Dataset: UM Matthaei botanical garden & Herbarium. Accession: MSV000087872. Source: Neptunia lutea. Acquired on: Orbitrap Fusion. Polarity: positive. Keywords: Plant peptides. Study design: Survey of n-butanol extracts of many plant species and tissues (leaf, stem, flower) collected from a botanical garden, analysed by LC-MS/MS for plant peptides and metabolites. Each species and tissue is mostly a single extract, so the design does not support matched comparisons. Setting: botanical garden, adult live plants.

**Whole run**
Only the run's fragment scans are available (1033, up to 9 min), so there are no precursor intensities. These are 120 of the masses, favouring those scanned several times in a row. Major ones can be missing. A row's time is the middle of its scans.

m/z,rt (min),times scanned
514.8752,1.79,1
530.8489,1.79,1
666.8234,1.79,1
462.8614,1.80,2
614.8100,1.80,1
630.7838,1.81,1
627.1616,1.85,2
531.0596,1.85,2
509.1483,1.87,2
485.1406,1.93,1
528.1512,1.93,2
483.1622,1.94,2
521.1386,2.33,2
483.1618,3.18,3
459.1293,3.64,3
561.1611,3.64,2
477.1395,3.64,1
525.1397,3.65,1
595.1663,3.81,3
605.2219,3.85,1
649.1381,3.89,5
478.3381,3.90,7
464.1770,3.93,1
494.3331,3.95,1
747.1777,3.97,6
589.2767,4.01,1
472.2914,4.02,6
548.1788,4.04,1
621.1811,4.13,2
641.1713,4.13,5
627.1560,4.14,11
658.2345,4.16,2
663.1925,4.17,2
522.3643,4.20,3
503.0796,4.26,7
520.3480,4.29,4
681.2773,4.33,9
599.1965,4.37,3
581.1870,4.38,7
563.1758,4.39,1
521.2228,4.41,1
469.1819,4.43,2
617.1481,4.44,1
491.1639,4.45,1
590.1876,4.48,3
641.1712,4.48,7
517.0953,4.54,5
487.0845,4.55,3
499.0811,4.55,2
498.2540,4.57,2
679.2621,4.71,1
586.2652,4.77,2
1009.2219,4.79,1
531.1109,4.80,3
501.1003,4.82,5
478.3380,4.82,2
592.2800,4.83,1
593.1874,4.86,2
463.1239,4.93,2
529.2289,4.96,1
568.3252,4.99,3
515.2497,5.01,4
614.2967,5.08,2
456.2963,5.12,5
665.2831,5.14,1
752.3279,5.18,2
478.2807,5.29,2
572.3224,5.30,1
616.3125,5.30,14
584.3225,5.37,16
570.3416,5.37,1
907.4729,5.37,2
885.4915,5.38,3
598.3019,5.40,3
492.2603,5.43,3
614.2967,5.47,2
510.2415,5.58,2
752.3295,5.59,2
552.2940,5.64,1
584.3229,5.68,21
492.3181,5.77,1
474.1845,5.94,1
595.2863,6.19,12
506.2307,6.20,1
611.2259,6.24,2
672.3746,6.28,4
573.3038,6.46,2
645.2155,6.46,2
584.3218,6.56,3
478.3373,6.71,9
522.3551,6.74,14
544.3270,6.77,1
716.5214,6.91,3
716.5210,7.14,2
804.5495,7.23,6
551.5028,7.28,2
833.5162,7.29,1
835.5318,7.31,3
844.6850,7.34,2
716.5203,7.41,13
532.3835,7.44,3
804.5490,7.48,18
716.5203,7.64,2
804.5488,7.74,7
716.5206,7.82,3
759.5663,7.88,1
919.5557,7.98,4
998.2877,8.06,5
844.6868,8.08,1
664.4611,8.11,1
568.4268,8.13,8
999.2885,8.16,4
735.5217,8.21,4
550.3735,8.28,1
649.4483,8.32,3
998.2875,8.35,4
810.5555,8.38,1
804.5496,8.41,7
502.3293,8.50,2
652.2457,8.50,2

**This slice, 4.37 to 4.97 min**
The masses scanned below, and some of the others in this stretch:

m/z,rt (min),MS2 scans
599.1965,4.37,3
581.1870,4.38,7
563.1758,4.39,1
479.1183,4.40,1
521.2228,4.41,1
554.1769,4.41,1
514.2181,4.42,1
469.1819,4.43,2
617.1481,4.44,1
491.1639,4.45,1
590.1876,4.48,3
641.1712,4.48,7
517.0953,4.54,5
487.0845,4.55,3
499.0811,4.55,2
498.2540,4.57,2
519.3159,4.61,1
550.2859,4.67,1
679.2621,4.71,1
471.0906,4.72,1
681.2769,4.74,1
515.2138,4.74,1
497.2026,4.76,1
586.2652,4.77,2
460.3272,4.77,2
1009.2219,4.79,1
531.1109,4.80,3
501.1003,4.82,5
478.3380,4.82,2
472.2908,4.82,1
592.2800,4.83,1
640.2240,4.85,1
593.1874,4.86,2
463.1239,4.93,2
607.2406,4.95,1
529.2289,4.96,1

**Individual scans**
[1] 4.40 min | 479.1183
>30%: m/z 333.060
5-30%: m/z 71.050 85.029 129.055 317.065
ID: Composition C22H23O12+; not identified further. Estimated probability 1.00. Likely class: Flavonoids. May be an in-source fragment.
Peak formulas, by exact mass:
  m/z 71.050 C4H7O+
  m/z 85.029 C4H5O2+
  m/z 129.055 C6H9O3+
  m/z 317.065 C16H13O7+ (C6H10O5 lost)
  m/z 333.060 C16H13O8+ (C6H10O4 lost)

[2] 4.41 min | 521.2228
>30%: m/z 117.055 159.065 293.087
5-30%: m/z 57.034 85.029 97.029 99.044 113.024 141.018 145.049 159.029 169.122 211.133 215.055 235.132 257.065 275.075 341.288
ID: Tentative composition C23H37O13+. Estimated probability 0.72.
Peak formulas, by exact mass:
  m/z 57.034 C3H5O+
  m/z 85.029 C4H5O2+
  m/z 97.029 C5H5O2+
  m/z 99.044 C5H7O2+
  m/z 113.024 C5H5O3+
  m/z 117.055 C5H9O3+
  m/z 141.018 C6H5O4+
  m/z 145.049 C6H9O4+
  m/z 159.029 C6H7O5+
  m/z 159.065 C7H11O4+
  m/z 169.122 C10H17O2+
  m/z 211.133 C12H19O3+
  m/z 215.055 C9H11O6+
  m/z 235.132 C14H19O3+
  m/z 257.065 C11H13O7+
  m/z 275.075 C11H15O8+
  m/z 293.087 C11H17O9+

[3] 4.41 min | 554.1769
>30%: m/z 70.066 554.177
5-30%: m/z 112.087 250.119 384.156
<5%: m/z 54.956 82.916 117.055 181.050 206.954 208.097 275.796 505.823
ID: Small ions: 70.066 C4H8N+. Often a marker: 70.066 (proline immonium); isomers are possible. Tentative formulas, best first: C27H28N3O10+, score 0.10.

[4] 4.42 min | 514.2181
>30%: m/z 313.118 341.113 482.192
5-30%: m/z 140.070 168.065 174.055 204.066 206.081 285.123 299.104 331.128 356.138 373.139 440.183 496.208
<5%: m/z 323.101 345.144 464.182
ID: Neutral losses: H2O to 496.208, CH4O to 482.192. Tentative formulas, best first: C22H38NNaO9P+, score 0.40; C26H32N3O8+, score 0.26.

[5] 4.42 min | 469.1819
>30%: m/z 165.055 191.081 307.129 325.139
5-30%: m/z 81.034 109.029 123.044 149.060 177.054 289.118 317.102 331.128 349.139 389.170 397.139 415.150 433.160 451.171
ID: Tentative composition C21H29N2O10+. Estimated probability 0.85.
Peak formulas, by exact mass:
  m/z 81.034 C5H5O+
  m/z 109.029 C6H5O2+
  m/z 123.044 C7H7O2+
  m/z 149.060 C9H9O2+
  m/z 165.055 C9H9O3+
  m/z 177.054 C10H9O3+
  m/z 191.081 C10H11N2O2+
  m/z 289.118 C15H17N2O4+ (C6H12O6 lost)
  m/z 307.129 C15H19N2O5+ (C6H10O5 lost)
  m/z 317.102 C17H17O6+ (C4H12N2O4 lost)
  m/z 325.139 C15H21N2O6+ (C6H8O4 lost)
  m/z 331.128 C17H19N2O5+ (C4H10O5 lost)
  m/z 349.139 C17H21N2O6+ (C4H8O4 lost)
  m/z 389.170 C20H25N2O6+ (CH4O4 lost)
  m/z 397.139 C21H21N2O6+
  m/z 415.150 C21H23N2O7+ (3 H2O lost)
  m/z 433.160 C21H25N2O8+ (2 H2O lost)
  m/z 451.171 C21H27N2O9+ (H2O lost)

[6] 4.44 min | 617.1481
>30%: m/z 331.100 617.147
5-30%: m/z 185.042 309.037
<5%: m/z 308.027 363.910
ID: Likely kaempferol-3-O-rutinoside, CC1OC(OCC2OC(Oc3c(-c4ccc(O)cc4)oc4cc(O)cc(O)c4c3=O)C(O)C(O)C2O)C(O)C(O)C1O or a close isomer (C27H30O15, [M+Na]+). Estimated probability 0.82. Likely class: Flavonoids.
Peak formulas, by exact mass:
  m/z 185.042 C6H10NaO5+
  m/z 309.037 C15H10NaO6+
  m/z 331.100 C12H20NaO9+
  m/z 617.147 C27H30NaO15+ (precursor)

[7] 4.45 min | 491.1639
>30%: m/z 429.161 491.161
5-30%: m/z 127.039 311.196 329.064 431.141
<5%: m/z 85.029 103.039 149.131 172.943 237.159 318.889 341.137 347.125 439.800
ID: Small ions: 103.039 C4H7O3+, 85.029 C4H5O2+.

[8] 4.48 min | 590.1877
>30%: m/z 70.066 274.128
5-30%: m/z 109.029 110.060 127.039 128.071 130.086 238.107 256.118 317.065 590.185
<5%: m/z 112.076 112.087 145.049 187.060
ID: Tentative formulas, best first: C28H32NO13+, score 0.76. Assuming C28H32NO13+: fragments: 317.065 C16H13O7+, 274.128 C12H20NO6+, 256.118 C12H18NO5+, 238.107 C12H16NO4+, 187.060 C8H11O5+, 127.039 C6H7O3+, 109.029 C6H5O2+.

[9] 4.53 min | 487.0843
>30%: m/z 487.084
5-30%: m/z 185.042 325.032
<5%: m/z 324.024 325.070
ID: [M+Na]+ of C21H20O12; a weak lead is Hyperoside, O=c1c(OC2OC(CO)C(O)C(O)C2O)c(-c2ccc(O)c(O)c2)oc2cc(O)cc(O)c12 or something close to it. Estimated probability 0.65. Likely class: Flavonoids.
Peak formulas, by exact mass:
  m/z 185.042 C6H10NaO5+
  m/z 324.024 C15H9NaO7+•
  m/z 325.032 C15H10NaO7+ (C6H10O5 lost)
  m/z 487.084 C21H20NaO12+ (precursor)

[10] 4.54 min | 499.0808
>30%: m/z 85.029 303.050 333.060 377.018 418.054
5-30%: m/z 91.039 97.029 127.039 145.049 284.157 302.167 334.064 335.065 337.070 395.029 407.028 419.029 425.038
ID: Small ions: 127.039 C6H7O3+, 97.029 C5H5O2+, 91.039 C3H7O3+, 85.029 C4H5O2+.

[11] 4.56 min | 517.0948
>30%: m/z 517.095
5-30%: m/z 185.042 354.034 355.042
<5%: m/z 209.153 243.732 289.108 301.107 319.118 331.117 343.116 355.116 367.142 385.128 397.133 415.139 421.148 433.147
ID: [M+Na]+ of C22H22O13; a weak lead is Laricitrin 3-O-glucoside, COc1cc(-c2oc3cc(O)cc(O)c3c(=O)c2OC2OC(CO)C(O)C(O)C2O)cc(O)c1O or something close to it. Estimated probability 0.51. Likely class: Flavonoids.
Ranked candidates for C22H22O13 [M+Na]+:
  Laricitrin 3-O-glucoside, COc1cc(-c2oc3cc(O)cc(O)c3c(=O)c2OC2OC(CO)C(O)C(O)C2O)cc(O)c1O (0.11)
  COc1c(O)cc2oc(-c3ccc(O)c(O)c3)c(OC3OC(CO)C(O)C(O)C3O)c(=O)c2c1O (0.03)
  other (0.86)
Peak formulas, by exact mass:
  m/z 185.042 C6H10NaO5+
  m/z 301.107 C17H17O5+
  m/z 331.117 C18H19O6+ (C4H3NaO7 lost)
  m/z 354.034 C16H11NaO8+•
  m/z 355.042 C16H12NaO8+ (C6H10O5 lost)
  m/z 355.116 C18H20NaO6+ (C4H2O7 lost)
  m/z 517.095 C22H22NaO13+ (precursor)

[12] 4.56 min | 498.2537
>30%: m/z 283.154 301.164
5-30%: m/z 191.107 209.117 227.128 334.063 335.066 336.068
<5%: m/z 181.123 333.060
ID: Likely formula C21H36O12 ([M+NH4]+, ion C21H40NO12+). Much of the strong signal is not assigned to this ion.

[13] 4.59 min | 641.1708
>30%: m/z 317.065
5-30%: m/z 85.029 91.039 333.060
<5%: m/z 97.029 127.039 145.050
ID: Formula C28H32O17, ion [M+H]+. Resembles RH-Mpap (COc1cc(O)c2c(=O)c(OC3OC(CO)C(O)C(O)C3OC3OC(CO)C(O)C(O)C3O)c(-c3ccc(O)c(O)c3)oc2c1) but not peak for peak; possibly an isomer. Class: Flavonoids.
Peak formulas, by exact mass:
  m/z 85.029 C4H5O2+
  m/z 91.039 C3H7O3+
  m/z 97.029 C5H5O2+
  m/z 127.039 C6H7O3+
  m/z 317.065 C16H13O7+

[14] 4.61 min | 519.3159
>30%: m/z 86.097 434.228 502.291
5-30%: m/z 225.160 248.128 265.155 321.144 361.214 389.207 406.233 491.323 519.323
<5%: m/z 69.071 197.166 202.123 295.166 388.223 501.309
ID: Likely formula C27H42N4O6 ([M+H]+, ion C27H43N4O6+). Estimated probability 0.95. Likely class: Carboxylic acids and derivatives.
Peak formulas, by exact mass:
  m/z 86.097 C5H12N+
  m/z 225.160 C12H21N2O2+
  m/z 248.128 C14H18NO3+
  m/z 265.155 C14H21N2O3+
  m/z 321.144 C16H21N2O5+ (C11H22N2O lost)
  m/z 361.214 C20H29N2O4+ (C7H14N2O2 lost)
  m/z 388.223 C21H30N3O4+ (C6H13NO2 lost)
  m/z 389.207 C21H29N2O5+ (C6H14N2O lost)
  m/z 406.233 C21H32N3O5+ (C6H11NO lost)
  m/z 434.228 C22H32N3O6+ (C5H11N lost)
  m/z 491.323 C26H43N4O5+ (CO lost)
  m/z 501.309 C27H41N4O5+ (H2O lost)
  m/z 502.291 C27H40N3O6+ (NH3 lost)
  m/z 519.323 C27H43N4O6+ (precursor)

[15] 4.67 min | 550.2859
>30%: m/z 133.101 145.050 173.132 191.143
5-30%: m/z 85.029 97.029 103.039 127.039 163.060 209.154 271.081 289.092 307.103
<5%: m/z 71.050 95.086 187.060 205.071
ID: Likely formula C25H40O12 ([M+NH4]+, ion C25H44NO12+). Estimated probability 0.99.
Peak formulas, by exact mass:
  m/z 85.029 C4H5O2+
  m/z 95.086 C7H11+
  m/z 97.029 C5H5O2+
  m/z 103.039 C4H7O3+
  m/z 127.039 C6H7O3+
  m/z 133.101 C10H13+
  m/z 145.050 C6H9O4+
  m/z 163.060 C6H11O5+
  m/z 173.132 C13H17+
  m/z 187.060 C8H11O5+
  m/z 191.143 C13H19O+
  m/z 209.154 C13H21O2+
  m/z 271.081 C12H15O7+
  m/z 289.092 C12H17O8+
  m/z 307.103 C12H19O9+

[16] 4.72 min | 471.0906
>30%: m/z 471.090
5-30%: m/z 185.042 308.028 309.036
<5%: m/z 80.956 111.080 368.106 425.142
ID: Likely Kaempferol-3-O-glucoside, O=c1c(OC2OC(CO)C(O)C(O)C2O)c(-c2ccc(O)cc2)oc2cc(O)cc(O)c12 or a close isomer (C21H20O11, [M+Na]+). Estimated probability 0.81. Likely class: Flavonoids.
Peak formulas, by exact mass:
  m/z 111.080 C7H11O+
  m/z 185.042 C6H10NaO5+
  m/z 308.028 C15H9NaO6+•
  m/z 309.036 C15H10NaO6+ (C6H10O5 lost)
  m/z 471.090 C21H20NaO11+ (precursor)

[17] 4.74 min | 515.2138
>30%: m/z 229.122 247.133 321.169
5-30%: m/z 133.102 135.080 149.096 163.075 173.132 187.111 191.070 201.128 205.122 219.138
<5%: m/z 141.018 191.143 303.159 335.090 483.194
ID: Likely formula C24H34O12 ([M+H]+, ion C24H35O12+). Estimated probability 0.70.
Ranked candidates for C24H34O12 [M+H]+:
  CC(C=CC1(O)C(C)=CC(=O)CC1(C)C)=CC(=O)OCC(O)COC1OC(C(=O)O)C(O)C(O)C1O (in silico) (0.07)
  CC(C=CC1(O)C(C)=CC(=O)CC1(C)C)=CC(=O)OCC(CO)OC1OC(C(=O)O)C(O)C(O)C1O (in silico) (0.03)
  other (0.90)
Peak formulas, by exact mass:
  m/z 133.102 C10H13+
  m/z 135.080 C9H11O+
  m/z 141.018 C6H5O4+
  m/z 149.096 C10H13O+
  m/z 163.075 C10H11O2+
  m/z 173.132 C13H17+
  m/z 187.111 C13H15O+
  m/z 191.070 C11H11O3+
  m/z 201.128 C14H17O+
  m/z 205.122 C13H17O2+
  m/z 219.138 C14H19O2+
  m/z 229.122 C15H17O2+
  m/z 247.133 C15H19O3+
  m/z 303.159 C18H23O4+
  m/z 321.169 C18H25O5+ (C6H10O7 lost)

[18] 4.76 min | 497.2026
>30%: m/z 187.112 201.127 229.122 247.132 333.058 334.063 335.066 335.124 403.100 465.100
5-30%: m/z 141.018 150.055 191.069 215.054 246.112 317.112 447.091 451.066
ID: Comes out with scan 17, and together they fit one molecule, C24H34O12, as [M+H]+ there and [M+H-H2O]+ here. So this ion is probably C24H33O11+.

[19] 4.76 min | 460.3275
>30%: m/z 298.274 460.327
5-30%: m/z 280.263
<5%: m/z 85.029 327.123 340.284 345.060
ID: Composition C24H46NO7+; not identified further. Estimated probability 0.99.
Peak formulas, by exact mass:
  m/z 85.029 C4H5O2+
  m/z 280.263 C18H34NO+ (C6H12O6 lost)
  m/z 298.274 C18H36NO2+ (C6H10O5 lost)
  m/z 460.327 C24H46NO7+ (precursor)

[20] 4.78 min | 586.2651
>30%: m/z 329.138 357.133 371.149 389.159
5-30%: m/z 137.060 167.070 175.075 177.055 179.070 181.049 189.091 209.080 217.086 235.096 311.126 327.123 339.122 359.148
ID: Tentative composition C31H40NO10+. Estimated probability 0.59.
Peak formulas, by exact mass:
  m/z 137.060 C8H9O2+
  m/z 167.070 C9H11O3+
  m/z 175.075 C11H11O2+
  m/z 177.055 C10H9O3+
  m/z 179.070 C10H11O3+
  m/z 181.049 C9H9O4+
  m/z 189.091 C12H13O2+
  m/z 209.080 C11H13O4+
  m/z 217.086 C13H13O3+
  m/z 235.096 C13H15O4+
  m/z 327.123 C19H19O5+
  m/z 329.138 C19H21O5+
  m/z 339.122 C20H19O5+
  m/z 357.133 C20H21O6+
  m/z 359.148 C20H23O6+
  m/z 371.149 C21H23O6+
  m/z 389.159 C21H25O7+ (C10H15NO3 lost)

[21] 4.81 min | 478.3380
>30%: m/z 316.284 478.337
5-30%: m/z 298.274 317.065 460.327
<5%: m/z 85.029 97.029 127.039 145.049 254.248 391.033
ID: Likely formula C24H47NO8 ([M+H]+, ion C24H48NO8+). Estimated probability 0.95.
Peak formulas, by exact mass:
  m/z 85.029 C4H5O2+
  m/z 254.248 C16H32NO+
  m/z 298.274 C18H36NO2+ (C6H12O6 lost)
  m/z 316.284 C18H38NO3+ (C6H10O5 lost)
  m/z 460.327 C24H46NO7+ (H2O lost)
  m/z 478.337 C24H48NO8+ (precursor)

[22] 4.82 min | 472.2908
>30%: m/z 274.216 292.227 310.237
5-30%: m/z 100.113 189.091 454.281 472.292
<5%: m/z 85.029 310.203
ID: Likely formula C24H41NO8 ([M+H]+, ion C24H42NO8+). Estimated probability 0.94.
Peak formulas, by exact mass:
  m/z 85.029 C4H5O2+
  m/z 100.113 C6H14N+
  m/z 189.091 C12H13O2+
  m/z 274.216 C18H28NO+ (C6H14O7 lost)
  m/z 292.227 C18H30NO2+ (C6H12O6 lost)
  m/z 310.237 C18H32NO3+ (C6H10O5 lost)
  m/z 454.281 C24H40NO7+ (H2O lost)
  m/z 472.292 C24H42NO8+ (precursor)

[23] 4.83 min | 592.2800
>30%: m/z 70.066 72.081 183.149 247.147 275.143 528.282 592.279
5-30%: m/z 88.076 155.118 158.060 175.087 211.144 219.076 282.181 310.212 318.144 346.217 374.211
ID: Tentative composition C28H42N5O7S+. Estimated probability 0.57.
Peak formulas, by exact mass:
  m/z 70.066 C4H8N+
  m/z 72.081 C4H10N+
  m/z 88.076 C4H10NO+
  m/z 155.118 C8H15N2O+
  m/z 158.060 C10H8NO+
  m/z 175.087 C10H11N2O+
  m/z 183.149 C10H19N2O+
  m/z 211.144 C11H19N2O2+
  m/z 219.076 C11H11N2O3+
  m/z 282.181 C14H24N3O3+
  m/z 310.212 C16H28N3O3+
  m/z 528.282 C27H38N5O6+ (CH4OS lost)
  m/z 592.279 C28H42N5O7S+ (precursor)

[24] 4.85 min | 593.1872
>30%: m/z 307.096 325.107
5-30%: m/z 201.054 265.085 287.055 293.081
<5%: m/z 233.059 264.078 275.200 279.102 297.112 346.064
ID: Likely formula C28H32O14 ([M+H]+, ion C28H33O14+). Estimated probability 0.92.
Peak formulas, by exact mass:
  m/z 201.054 C12H9O3+
  m/z 265.085 C17H13O3+
  m/z 287.055 C15H11O6+
  m/z 293.081 C18H13O4+
  m/z 297.112 C18H17O4+
  m/z 307.096 C19H15O4+
  m/z 325.107 C19H17O5+

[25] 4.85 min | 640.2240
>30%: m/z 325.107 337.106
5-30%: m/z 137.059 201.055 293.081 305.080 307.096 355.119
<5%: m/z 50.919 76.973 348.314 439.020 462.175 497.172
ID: Likely formula C29H34O15 ([M+NH4]+, ion C29H38NO15+). Estimated probability 0.94. Likely class: 2-arylbenzofuran flavonoids.
Ranked candidates for C29H34O15 [M+NH4]+:
  COc1cc(C2Oc3c(OC)cc(C=CC(=O)OCC(O)COC4OC(C(=O)O)C(O)C(O)C4O)cc3C2CO)ccc1O (in silico) (0.12)
  other (0.88)
Peak formulas, by exact mass:
  m/z 137.059 C8H9O2+
  m/z 201.055 C12H9O3+
  m/z 293.081 C18H13O4+
  m/z 305.080 C19H13O4+
  m/z 307.096 C19H15O4+
  m/z 325.107 C19H17O5+
  m/z 337.106 C20H17O5+
  m/z 355.119 C20H19O6+

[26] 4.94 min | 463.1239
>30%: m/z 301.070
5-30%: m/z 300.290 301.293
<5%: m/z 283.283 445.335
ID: Composition C22H23O11+; not identified further. Estimated probability 0.96.
Peak formulas, by exact mass:
  m/z 301.070 C16H13O6+ (C6H10O5 lost)

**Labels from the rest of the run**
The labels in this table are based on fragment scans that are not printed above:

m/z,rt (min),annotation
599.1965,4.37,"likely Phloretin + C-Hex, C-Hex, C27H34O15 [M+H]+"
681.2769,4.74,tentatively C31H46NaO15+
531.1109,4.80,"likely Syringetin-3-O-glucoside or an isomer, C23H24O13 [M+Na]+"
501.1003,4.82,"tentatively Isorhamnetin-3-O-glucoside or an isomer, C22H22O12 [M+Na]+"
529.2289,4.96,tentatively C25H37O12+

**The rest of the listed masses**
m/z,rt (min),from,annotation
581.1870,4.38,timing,"probably [M+H-H2O]+ of the molecule that gives 599.1965 (likely Phloretin + C-Hex, C-Hex)"
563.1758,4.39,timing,"probably [M+H-2H2O]+ of the molecule that gives 599.1965 (likely Phloretin + C-Hex, C-Hex)"
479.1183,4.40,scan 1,C22H23O12+
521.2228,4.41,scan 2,tentatively C23H37O13+
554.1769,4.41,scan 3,not assigned
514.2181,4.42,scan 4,not assigned
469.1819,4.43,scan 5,tentatively C21H29N2O10+
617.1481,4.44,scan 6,"likely kaempferol-3-O-rutinoside or an isomer, C27H30O15 [M+Na]+"
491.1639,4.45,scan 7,not assigned
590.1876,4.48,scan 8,not assigned
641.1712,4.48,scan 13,"tentatively RH-Mpap or an isomer, C28H32O17 [M+H]+"
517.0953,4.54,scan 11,"tentatively Laricitrin 3-O-glucoside or an isomer, C22H22O13 [M+Na]+"
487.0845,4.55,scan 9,"tentatively Hyperoside or an isomer, C21H20O12 [M+Na]+"
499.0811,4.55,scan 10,not assigned
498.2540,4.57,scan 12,probably C21H36O12 [M+NH4]+ (the spectrum may be mixed)
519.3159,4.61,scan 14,probably C27H42N4O6 [M+H]+
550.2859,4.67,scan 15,probably C25H40O12 [M+NH4]+
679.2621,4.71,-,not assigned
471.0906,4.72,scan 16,"likely Kaempferol-3-O-glucoside or an isomer, C21H20O11 [M+Na]+"
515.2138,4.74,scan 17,probably C24H34O12 [M+H]+
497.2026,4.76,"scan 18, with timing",probably [M+H-H2O]+ of the molecule that gives 515.2138 (C24H34O12)
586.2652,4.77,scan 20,tentatively C31H40NO10+
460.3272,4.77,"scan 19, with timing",probably [M+H-H2O]+ of the molecule that gives 478.3380 (C24H47NO8)
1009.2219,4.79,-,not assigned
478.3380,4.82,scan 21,probably C24H47NO8 [M+H]+
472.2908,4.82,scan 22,probably C24H41NO8 [M+H]+
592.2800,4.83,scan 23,tentatively C28H42N5O7S+
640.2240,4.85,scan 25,probably C29H34O15 [M+NH4]+
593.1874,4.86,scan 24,probably C28H32O14 [M+H]+
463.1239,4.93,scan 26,C22H23O11+
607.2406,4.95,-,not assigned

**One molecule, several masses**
- At 4.37 min, 3 masses probably come from one molecule, likely Phloretin + C-Hex, C-Hex (C27H34O15): 599.1965 [M+H]+, 581.1870 [M+H-H2O]+ and 563.1758 [M+H-2H2O]+.
- At 4.74 min, 2 masses probably come from one molecule, C24H34O12: 515.2138 [M+H]+ and 497.2026 [M+H-H2O]+.
- At 4.82 min, 2 masses probably come from one molecule, C24H47NO8: 478.3380 [M+H]+ and 460.3272 [M+H-H2O]+.